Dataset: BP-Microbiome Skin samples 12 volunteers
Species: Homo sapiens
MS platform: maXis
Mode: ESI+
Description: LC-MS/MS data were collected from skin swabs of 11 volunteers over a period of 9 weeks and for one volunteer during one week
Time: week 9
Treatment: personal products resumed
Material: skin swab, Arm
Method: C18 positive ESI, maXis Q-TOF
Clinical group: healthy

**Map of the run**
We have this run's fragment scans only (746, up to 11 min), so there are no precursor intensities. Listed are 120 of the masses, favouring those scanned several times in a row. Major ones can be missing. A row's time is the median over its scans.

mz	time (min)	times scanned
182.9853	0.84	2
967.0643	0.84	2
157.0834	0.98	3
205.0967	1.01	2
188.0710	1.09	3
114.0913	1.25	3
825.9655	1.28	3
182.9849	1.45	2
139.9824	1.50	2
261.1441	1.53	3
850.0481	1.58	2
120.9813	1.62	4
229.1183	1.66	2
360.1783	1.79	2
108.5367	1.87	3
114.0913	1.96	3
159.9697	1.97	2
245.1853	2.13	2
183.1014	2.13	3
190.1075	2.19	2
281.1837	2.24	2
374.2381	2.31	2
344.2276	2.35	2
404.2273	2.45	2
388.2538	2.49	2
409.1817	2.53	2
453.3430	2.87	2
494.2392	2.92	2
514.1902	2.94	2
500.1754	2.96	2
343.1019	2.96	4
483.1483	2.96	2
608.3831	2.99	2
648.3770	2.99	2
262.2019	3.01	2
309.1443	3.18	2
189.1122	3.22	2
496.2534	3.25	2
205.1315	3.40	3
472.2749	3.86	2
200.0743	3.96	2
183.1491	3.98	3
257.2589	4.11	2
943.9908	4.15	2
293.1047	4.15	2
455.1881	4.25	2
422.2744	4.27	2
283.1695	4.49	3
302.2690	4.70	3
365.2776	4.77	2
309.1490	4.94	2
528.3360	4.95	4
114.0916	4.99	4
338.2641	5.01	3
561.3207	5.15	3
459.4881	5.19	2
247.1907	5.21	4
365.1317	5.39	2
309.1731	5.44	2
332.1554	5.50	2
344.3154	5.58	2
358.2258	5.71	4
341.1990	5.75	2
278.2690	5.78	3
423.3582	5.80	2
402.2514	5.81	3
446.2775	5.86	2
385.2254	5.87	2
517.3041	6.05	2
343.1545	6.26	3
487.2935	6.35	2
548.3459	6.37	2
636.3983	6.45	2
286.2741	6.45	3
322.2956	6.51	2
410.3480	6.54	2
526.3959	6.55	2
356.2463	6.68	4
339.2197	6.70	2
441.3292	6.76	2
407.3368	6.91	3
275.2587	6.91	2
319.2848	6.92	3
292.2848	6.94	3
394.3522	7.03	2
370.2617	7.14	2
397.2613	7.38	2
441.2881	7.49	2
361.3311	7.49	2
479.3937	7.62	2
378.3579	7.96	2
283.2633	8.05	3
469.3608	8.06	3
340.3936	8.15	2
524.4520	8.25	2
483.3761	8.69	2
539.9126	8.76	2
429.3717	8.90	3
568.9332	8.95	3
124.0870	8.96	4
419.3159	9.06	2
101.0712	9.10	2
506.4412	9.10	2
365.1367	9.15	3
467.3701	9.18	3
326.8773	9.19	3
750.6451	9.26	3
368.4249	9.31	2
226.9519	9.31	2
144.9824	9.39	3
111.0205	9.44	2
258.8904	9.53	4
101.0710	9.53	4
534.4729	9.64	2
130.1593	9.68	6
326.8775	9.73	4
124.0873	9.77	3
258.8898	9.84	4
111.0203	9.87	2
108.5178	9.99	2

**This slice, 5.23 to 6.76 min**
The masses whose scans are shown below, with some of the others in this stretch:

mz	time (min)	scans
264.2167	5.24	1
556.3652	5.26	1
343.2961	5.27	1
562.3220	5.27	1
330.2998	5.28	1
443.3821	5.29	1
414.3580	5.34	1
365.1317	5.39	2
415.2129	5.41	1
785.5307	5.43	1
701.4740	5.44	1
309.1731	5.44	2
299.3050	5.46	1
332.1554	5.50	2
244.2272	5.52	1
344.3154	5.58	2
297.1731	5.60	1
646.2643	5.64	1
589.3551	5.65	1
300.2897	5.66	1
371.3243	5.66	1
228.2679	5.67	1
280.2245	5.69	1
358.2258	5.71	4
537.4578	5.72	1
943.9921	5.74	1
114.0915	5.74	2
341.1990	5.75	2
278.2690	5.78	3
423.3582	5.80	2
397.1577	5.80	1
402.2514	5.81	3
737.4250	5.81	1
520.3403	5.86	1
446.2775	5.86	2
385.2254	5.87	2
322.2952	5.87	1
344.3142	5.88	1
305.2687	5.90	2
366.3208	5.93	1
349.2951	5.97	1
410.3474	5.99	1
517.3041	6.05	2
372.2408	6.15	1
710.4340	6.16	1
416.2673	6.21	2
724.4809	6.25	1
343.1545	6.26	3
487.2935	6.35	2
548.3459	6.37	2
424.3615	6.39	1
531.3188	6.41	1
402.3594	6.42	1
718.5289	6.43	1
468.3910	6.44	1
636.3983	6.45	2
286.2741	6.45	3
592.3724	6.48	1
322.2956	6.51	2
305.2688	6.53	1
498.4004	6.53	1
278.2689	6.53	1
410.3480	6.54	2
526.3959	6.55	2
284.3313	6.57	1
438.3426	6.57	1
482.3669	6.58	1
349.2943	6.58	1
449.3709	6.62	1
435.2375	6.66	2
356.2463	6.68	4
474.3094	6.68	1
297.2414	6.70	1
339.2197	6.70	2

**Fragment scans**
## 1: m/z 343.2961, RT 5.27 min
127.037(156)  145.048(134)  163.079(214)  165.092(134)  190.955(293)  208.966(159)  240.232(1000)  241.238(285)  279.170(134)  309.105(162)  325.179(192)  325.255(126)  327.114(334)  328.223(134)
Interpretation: Tentative composition C19H39N2O3+. Much of the strong signal is not assigned to this ion.

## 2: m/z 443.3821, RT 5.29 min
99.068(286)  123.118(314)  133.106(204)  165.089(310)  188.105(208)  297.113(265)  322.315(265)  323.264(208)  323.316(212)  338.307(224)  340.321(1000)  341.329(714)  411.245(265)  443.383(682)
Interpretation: Fragments with one fitting formula: 123.118 C9H15+. Ranked ion formulas (unconfirmed): C25H51N2O4+ 0.08.

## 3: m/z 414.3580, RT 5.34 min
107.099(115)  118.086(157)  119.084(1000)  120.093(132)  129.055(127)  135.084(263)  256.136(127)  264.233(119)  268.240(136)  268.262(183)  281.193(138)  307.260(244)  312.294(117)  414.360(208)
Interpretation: Fragments with one fitting formula: 118.086 C5H12NO2+. Ranked ion formulas (unconfirmed): C24H48NO4+ 0.31.

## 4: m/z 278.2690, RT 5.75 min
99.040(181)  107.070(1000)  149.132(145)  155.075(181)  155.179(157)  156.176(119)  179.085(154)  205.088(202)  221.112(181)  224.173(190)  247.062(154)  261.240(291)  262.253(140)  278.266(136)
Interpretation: Fragments with one fitting formula: 107.070 C4H11O3+.

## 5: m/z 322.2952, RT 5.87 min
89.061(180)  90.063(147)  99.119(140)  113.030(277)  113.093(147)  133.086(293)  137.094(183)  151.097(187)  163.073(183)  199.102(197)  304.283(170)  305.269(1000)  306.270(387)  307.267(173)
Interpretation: Tentative composition C17H40NO4+. This ion alone may not settle the call. Much of the strong signal is not assigned to this ion.

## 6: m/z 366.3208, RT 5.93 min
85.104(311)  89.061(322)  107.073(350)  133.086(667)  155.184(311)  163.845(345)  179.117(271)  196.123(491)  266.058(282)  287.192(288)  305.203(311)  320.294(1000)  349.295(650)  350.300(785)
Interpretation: Mass differences fit NH3 to 349.295. Fragments with one fitting formula: 89.061 C4H9O2+.

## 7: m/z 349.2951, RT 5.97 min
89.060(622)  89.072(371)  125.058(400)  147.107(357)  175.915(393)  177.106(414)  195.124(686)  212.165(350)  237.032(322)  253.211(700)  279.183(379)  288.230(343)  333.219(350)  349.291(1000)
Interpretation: Fragments with one fitting formula: 89.072 C3H9N2O+, 89.060 C4H9O2+.

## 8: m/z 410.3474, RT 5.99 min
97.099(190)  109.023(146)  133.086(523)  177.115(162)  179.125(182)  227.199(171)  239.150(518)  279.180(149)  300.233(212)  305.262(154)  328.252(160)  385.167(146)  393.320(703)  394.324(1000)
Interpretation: Tentative composition C21H48NO6+. Much of the strong signal is not assigned to this ion.

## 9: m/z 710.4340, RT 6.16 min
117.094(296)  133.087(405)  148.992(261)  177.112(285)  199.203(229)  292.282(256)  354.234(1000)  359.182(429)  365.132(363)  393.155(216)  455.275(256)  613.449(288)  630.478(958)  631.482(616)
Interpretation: Mass differences fit SO3 to 630.478.

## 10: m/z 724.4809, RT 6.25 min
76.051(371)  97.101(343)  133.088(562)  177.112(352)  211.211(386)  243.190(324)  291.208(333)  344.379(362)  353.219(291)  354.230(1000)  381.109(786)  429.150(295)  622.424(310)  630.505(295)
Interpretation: Fragments with one fitting formula: 97.101 C7H13+.

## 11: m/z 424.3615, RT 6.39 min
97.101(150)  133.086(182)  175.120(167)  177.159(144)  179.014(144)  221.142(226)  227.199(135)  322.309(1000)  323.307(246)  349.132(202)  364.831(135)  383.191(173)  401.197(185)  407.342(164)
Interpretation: Tentative composition C22H50NO6+. This scan alone may not settle the call.

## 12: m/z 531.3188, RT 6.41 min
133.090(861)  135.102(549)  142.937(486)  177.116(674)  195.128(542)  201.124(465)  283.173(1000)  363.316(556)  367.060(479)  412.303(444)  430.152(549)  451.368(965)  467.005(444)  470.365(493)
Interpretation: Tentative composition C24H51O10S+. This ion alone may not settle the call. Much of the strong signal is not assigned to this ion.

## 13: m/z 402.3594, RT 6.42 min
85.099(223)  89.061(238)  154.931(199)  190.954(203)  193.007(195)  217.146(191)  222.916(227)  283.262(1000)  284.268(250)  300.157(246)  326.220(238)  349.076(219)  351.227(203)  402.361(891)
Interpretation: Composition C23H48NO4+; not identified further. This scan alone may not settle the call. Much of the strong signal is not assigned to this ion.

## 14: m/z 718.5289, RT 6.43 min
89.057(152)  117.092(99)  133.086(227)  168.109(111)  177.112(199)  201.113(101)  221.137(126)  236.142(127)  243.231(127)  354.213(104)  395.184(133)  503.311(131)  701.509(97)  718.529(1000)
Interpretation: Tentative composition C35H76NO13+.

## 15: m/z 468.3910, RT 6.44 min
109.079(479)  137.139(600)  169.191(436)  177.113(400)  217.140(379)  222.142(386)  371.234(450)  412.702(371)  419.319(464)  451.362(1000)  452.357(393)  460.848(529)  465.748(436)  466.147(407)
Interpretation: Tentative composition C24H54NO7+. This scan alone may not settle the call. Much of the strong signal is not assigned to this ion.

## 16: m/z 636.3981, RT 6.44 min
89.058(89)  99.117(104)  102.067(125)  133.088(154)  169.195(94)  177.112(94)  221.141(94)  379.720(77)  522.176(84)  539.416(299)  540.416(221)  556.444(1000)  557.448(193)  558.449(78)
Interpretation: Tentative composition C28H62NO12S+. This scan alone may not settle the call.

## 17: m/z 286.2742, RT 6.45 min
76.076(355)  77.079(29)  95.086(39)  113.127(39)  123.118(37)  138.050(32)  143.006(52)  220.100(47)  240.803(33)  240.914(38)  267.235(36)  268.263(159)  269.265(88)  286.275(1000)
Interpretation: Likely formula C17H35NO2 ([M+H]+, ion C17H36NO2+). Class: Fatty Acyls.
Peak assignments:
76.076 C3H10NO+
95.086 C7H11+
123.118 C9H15+
268.263 C17H34NO+ (H2O lost)
286.275 C17H36NO2+ precursor
Possible structures for C17H35NO2 [M+H]+ (probability):
38% N-(2-hydroxypropyl)tetradecanamide, CCCCCCCCCCCCCC(=O)NCC(C)O
62% something else

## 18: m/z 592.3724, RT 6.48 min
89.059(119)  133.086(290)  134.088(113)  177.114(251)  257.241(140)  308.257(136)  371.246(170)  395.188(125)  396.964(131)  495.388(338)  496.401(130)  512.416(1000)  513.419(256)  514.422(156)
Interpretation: Tentative composition C26H58NO11S+. This scan alone may not settle the call.

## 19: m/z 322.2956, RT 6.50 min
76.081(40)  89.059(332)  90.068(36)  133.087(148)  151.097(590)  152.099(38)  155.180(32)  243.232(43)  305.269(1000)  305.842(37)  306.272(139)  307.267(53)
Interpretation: Likely formula C17H36O4 ([M+NH4]+, ion C17H40NO4+). Class: Organooxygen compounds.
Peak assignments:
151.097 C6H15O4+
243.232 C15H31O2+
305.269 C17H37O4+ (NH3 lost)
Possible structures for C17H36O4 [M+NH4]+ (probability):
40% 2-[2-(2-undecoxyethoxy)ethoxy]ethanol, CCCCCCCCCCCOCCOCCOCCO
8% 2-[2-[2-(9-methyldecoxy)ethoxy]ethoxy]ethanol, CC(C)CCCCCCCCOCCOCCOCCO
4% 2-[2-[2-(8-methyldecoxy)ethoxy]ethoxy]ethanol, CCC(C)CCCCCCCOCCOCCOCCO
48% something else

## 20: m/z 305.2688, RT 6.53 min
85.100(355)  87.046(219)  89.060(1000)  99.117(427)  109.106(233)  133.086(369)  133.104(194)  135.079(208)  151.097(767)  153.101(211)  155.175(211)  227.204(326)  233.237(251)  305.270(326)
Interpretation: Appears at about the same time as scan 19, and together they fit one molecule, C17H36O4, as [M+NH4]+ there and [M+H]+ here. That would make the ion C17H37O4+.
Peak assignments:
85.100 C6H13+
99.117 C7H15+
151.097 C6H15O4+
305.270 C17H37O4+ precursor

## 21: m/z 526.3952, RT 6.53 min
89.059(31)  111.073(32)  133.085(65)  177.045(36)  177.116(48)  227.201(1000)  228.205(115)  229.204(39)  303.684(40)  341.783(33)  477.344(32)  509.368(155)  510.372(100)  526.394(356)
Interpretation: [M+NH4]+ of C26H52O9; a weak lead is CCCCCCCCCCCC(=O)OCCOCCOCCOCCOCCOCCOCCO or something close to it. Class: Fatty Acyls.
Peak assignments:
133.085 C6H13O3+
227.201 C14H27O2+
509.368 C26H53O9+ (NH3 lost)
526.394 C26H56NO9+ precursor

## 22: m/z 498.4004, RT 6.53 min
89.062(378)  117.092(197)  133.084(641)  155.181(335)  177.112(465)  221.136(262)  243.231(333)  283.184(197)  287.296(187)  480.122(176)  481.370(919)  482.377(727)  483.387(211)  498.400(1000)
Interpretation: Tentative composition C25H56NO8+. This scan alone may not settle the call.

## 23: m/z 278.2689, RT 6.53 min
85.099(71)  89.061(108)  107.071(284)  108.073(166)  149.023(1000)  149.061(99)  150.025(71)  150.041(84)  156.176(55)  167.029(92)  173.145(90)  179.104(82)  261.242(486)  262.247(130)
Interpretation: Mass differences fit NH3 to 261.242.

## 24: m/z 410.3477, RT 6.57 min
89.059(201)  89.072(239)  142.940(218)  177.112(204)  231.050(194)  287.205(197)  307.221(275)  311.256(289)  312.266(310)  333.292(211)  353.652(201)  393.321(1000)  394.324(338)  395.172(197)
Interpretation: Composition C21H48NO6+; not identified further. This scan alone may not settle the call. Much of the strong signal is not assigned to this ion.

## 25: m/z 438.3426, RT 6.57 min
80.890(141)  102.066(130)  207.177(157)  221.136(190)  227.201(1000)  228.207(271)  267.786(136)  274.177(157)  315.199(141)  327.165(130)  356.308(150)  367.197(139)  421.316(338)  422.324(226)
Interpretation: Composition C22H48NO7+; not identified further. This scan alone may not settle the call. Much of the strong signal is not assigned to this ion.

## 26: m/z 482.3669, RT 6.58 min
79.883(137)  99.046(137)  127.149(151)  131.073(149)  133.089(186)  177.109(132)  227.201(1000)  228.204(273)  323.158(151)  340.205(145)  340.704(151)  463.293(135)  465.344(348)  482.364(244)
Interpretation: Tentative composition C24H52NO8+. This scan alone may not settle the call.

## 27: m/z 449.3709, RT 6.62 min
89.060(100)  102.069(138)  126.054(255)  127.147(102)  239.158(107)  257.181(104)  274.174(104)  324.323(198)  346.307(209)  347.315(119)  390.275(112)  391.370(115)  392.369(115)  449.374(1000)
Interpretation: Tentative composition C25H50N2NaO3+. This scan alone may not settle the call.

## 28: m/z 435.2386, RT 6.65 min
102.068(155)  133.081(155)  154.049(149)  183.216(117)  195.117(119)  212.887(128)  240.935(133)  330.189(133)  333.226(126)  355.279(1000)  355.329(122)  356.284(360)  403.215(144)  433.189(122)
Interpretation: [M+Na]+ of C19H40O7S; a weak lead is 2-[2-(2-tridecoxyethoxy)ethoxy]ethyl hydrogen sulfate, CCCCCCCCCCCCCOCCOCCOCCOS(=O)(=O)O or something close to it.

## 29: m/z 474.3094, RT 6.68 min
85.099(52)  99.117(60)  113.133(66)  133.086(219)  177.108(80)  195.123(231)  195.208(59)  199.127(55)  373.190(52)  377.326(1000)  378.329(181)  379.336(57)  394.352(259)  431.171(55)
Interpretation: Likely formula C21H44O8S ([M+NH4]+, ion C21H48NO8S+). Class: Organic sulfuric acids and derivatives.
Peak assignments:
99.117 C7H15+
113.133 C8H17+
133.086 C6H13O3+
195.123 C8H19O5+
373.190 C15H33O8S+
377.326 C21H45O5+ (H3NO3S lost)
Possible structures for C21H44O8S [M+NH4]+ (probability):
30% CCCCCCCCCCCCCOCCOCCOCCOCCOS(=O)(=O)O
70% something else

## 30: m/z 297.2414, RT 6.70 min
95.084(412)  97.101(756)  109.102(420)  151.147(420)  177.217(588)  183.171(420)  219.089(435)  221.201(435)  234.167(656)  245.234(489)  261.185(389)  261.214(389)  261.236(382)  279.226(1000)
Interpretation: Tentative composition C18H33O3+. Much of the strong signal is not assigned to this ion.

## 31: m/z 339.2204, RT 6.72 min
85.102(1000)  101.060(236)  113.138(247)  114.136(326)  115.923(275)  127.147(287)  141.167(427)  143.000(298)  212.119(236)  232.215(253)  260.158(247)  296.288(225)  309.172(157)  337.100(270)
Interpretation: Fragments with one fitting formula: 127.147 C9H19+, 85.102 C6H13+.

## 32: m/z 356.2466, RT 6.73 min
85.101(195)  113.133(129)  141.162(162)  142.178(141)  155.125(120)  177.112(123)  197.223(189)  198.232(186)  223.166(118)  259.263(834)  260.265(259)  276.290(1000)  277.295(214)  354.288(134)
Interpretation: Tentative composition C19H34NO5+. This scan alone may not settle the call. Much of the strong signal is not assigned to this ion.

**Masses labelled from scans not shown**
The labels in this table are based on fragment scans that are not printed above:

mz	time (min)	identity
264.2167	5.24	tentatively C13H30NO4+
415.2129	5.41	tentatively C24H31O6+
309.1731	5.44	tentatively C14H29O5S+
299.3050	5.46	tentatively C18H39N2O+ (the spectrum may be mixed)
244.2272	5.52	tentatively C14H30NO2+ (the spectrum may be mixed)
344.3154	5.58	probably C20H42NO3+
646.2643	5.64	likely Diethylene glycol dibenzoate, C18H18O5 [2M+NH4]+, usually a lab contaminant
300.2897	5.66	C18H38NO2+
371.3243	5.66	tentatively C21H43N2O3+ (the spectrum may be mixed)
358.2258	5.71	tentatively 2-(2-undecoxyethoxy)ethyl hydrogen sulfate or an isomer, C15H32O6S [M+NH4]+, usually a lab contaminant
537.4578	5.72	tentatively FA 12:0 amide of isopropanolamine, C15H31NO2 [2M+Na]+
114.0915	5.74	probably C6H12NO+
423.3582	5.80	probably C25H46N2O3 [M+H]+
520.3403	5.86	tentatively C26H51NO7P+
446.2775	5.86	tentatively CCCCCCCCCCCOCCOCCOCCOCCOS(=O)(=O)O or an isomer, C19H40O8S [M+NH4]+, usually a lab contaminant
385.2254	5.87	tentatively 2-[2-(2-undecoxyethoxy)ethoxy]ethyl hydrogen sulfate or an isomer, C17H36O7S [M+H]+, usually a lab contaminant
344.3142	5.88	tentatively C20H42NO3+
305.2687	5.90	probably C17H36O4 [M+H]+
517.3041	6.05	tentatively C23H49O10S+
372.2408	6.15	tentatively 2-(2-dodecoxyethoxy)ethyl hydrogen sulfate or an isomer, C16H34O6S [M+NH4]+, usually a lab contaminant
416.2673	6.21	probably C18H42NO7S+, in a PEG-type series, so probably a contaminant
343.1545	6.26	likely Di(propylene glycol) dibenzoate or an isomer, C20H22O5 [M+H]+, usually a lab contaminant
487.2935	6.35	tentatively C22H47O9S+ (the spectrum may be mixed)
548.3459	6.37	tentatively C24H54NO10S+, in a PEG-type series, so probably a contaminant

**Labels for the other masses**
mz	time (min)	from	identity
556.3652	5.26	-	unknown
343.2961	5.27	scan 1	tentatively C19H39N2O3+ (the spectrum may be mixed)
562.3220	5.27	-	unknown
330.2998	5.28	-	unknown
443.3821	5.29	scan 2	unknown
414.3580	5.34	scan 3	unknown
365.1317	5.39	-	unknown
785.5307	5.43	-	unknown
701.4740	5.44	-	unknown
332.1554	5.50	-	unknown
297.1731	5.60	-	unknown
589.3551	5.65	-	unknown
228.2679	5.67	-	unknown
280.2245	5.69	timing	probably [M+Na]+ of the molecule that gives 537.4578 (tentatively FA 12:0 amide of isopropanolamine)
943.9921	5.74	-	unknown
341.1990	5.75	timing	probably [M+H]+ of the molecule that gives 358.2258 (tentatively 2-(2-undecoxyethoxy)ethyl hydrogen sulfate or an isomer), usually a lab contaminant
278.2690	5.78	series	likely an ethoxylated polymer, in a series 44.026 Da apart in neutral mass
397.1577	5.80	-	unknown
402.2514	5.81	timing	probably [M+NH4]+ of the molecule that gives 385.2254 (C17H36O7S), usually a lab contaminant
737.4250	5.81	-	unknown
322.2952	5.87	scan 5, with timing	probably [M+NH4]+ of the molecule that gives 305.2687 (C17H36O4)
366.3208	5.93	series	likely an ethoxylated polymer, in a series 44.026 Da apart in neutral mass
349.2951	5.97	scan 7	unknown
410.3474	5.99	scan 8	tentatively C21H48NO6+ (the spectrum may be mixed), in a PEG-type series, so probably a contaminant
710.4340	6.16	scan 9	unknown
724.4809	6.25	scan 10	unknown
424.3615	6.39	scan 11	tentatively C22H50NO6+
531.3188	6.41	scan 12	tentatively C24H51O10S+ (the spectrum may be mixed)
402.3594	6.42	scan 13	probably C23H48NO4+ (the spectrum may be mixed)
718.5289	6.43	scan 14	tentatively C35H76NO13+
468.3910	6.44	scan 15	tentatively C24H54NO7+ (the spectrum may be mixed)
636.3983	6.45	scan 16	tentatively C28H62NO12S+, in a PEG-type series, so probably a contaminant
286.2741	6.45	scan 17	probably C17H35NO2 [M+H]+
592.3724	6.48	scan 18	tentatively C26H58NO11S+, in a PEG-type series, so probably a contaminant
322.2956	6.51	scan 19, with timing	probably [M+NH4]+ of the molecule that gives 305.2688 (C17H36O4)
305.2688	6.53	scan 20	probably C17H36O4 [M+H]+
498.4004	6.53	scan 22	tentatively C25H56NO8+
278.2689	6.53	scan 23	unknown
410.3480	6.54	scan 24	probably C21H48NO6+ (the spectrum may be mixed)
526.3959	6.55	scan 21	tentatively CCCCCCCCCCCC(=O)OCCOCCOCCOCCOCCOCCOCCO or an isomer, C26H52O9 [M+NH4]+, usually a lab contaminant
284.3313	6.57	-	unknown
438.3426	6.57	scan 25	probably C22H48NO7+ (the spectrum may be mixed)
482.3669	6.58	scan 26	tentatively C24H52NO8+
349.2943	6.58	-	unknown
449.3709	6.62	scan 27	tentatively C25H50N2NaO3+
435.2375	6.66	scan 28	tentatively 2-[2-(2-tridecoxyethoxy)ethoxy]ethyl hydrogen sulfate or an isomer, C19H40O7S [M+Na]+, usually a lab contaminant
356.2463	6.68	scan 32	tentatively C19H34NO5+ (the spectrum may be mixed)
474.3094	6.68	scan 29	probably C21H44O8S [M+NH4]+
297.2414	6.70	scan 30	tentatively C18H33O3+ (the spectrum may be mixed)
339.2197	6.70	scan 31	unknown

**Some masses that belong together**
- At 5.71 min, 2 masses probably come from one molecule, tentatively 2-(2-undecoxyethoxy)ethyl hydrogen sulfate or an isomer (C15H32O6S), usually a lab contaminant: 358.2258 [M+NH4]+ and 341.1990 [M+H]+.
- At 5.72 min, 2 masses probably come from one molecule, tentatively FA 12:0 amide of isopropanolamine (C15H31NO2): 537.4578 [2M+Na]+ and 280.2245 [M+Na]+.
- At 5.87 min, 2 masses probably come from one molecule, tentatively 2-[2-(2-undecoxyethoxy)ethoxy]ethyl hydrogen sulfate or an isomer (C17H36O7S), usually a lab contaminant: 385.2254 [M+H]+ and 402.2514 [M+NH4]+.
- At 5.90 min, 2 masses probably come from one molecule, C17H36O4: 305.2687 [M+H]+ and 322.2952 [M+NH4]+.
- At 6.53 min, 2 masses probably come from one molecule, C17H36O4: 305.2688 [M+H]+ and 322.2956 [M+NH4]+.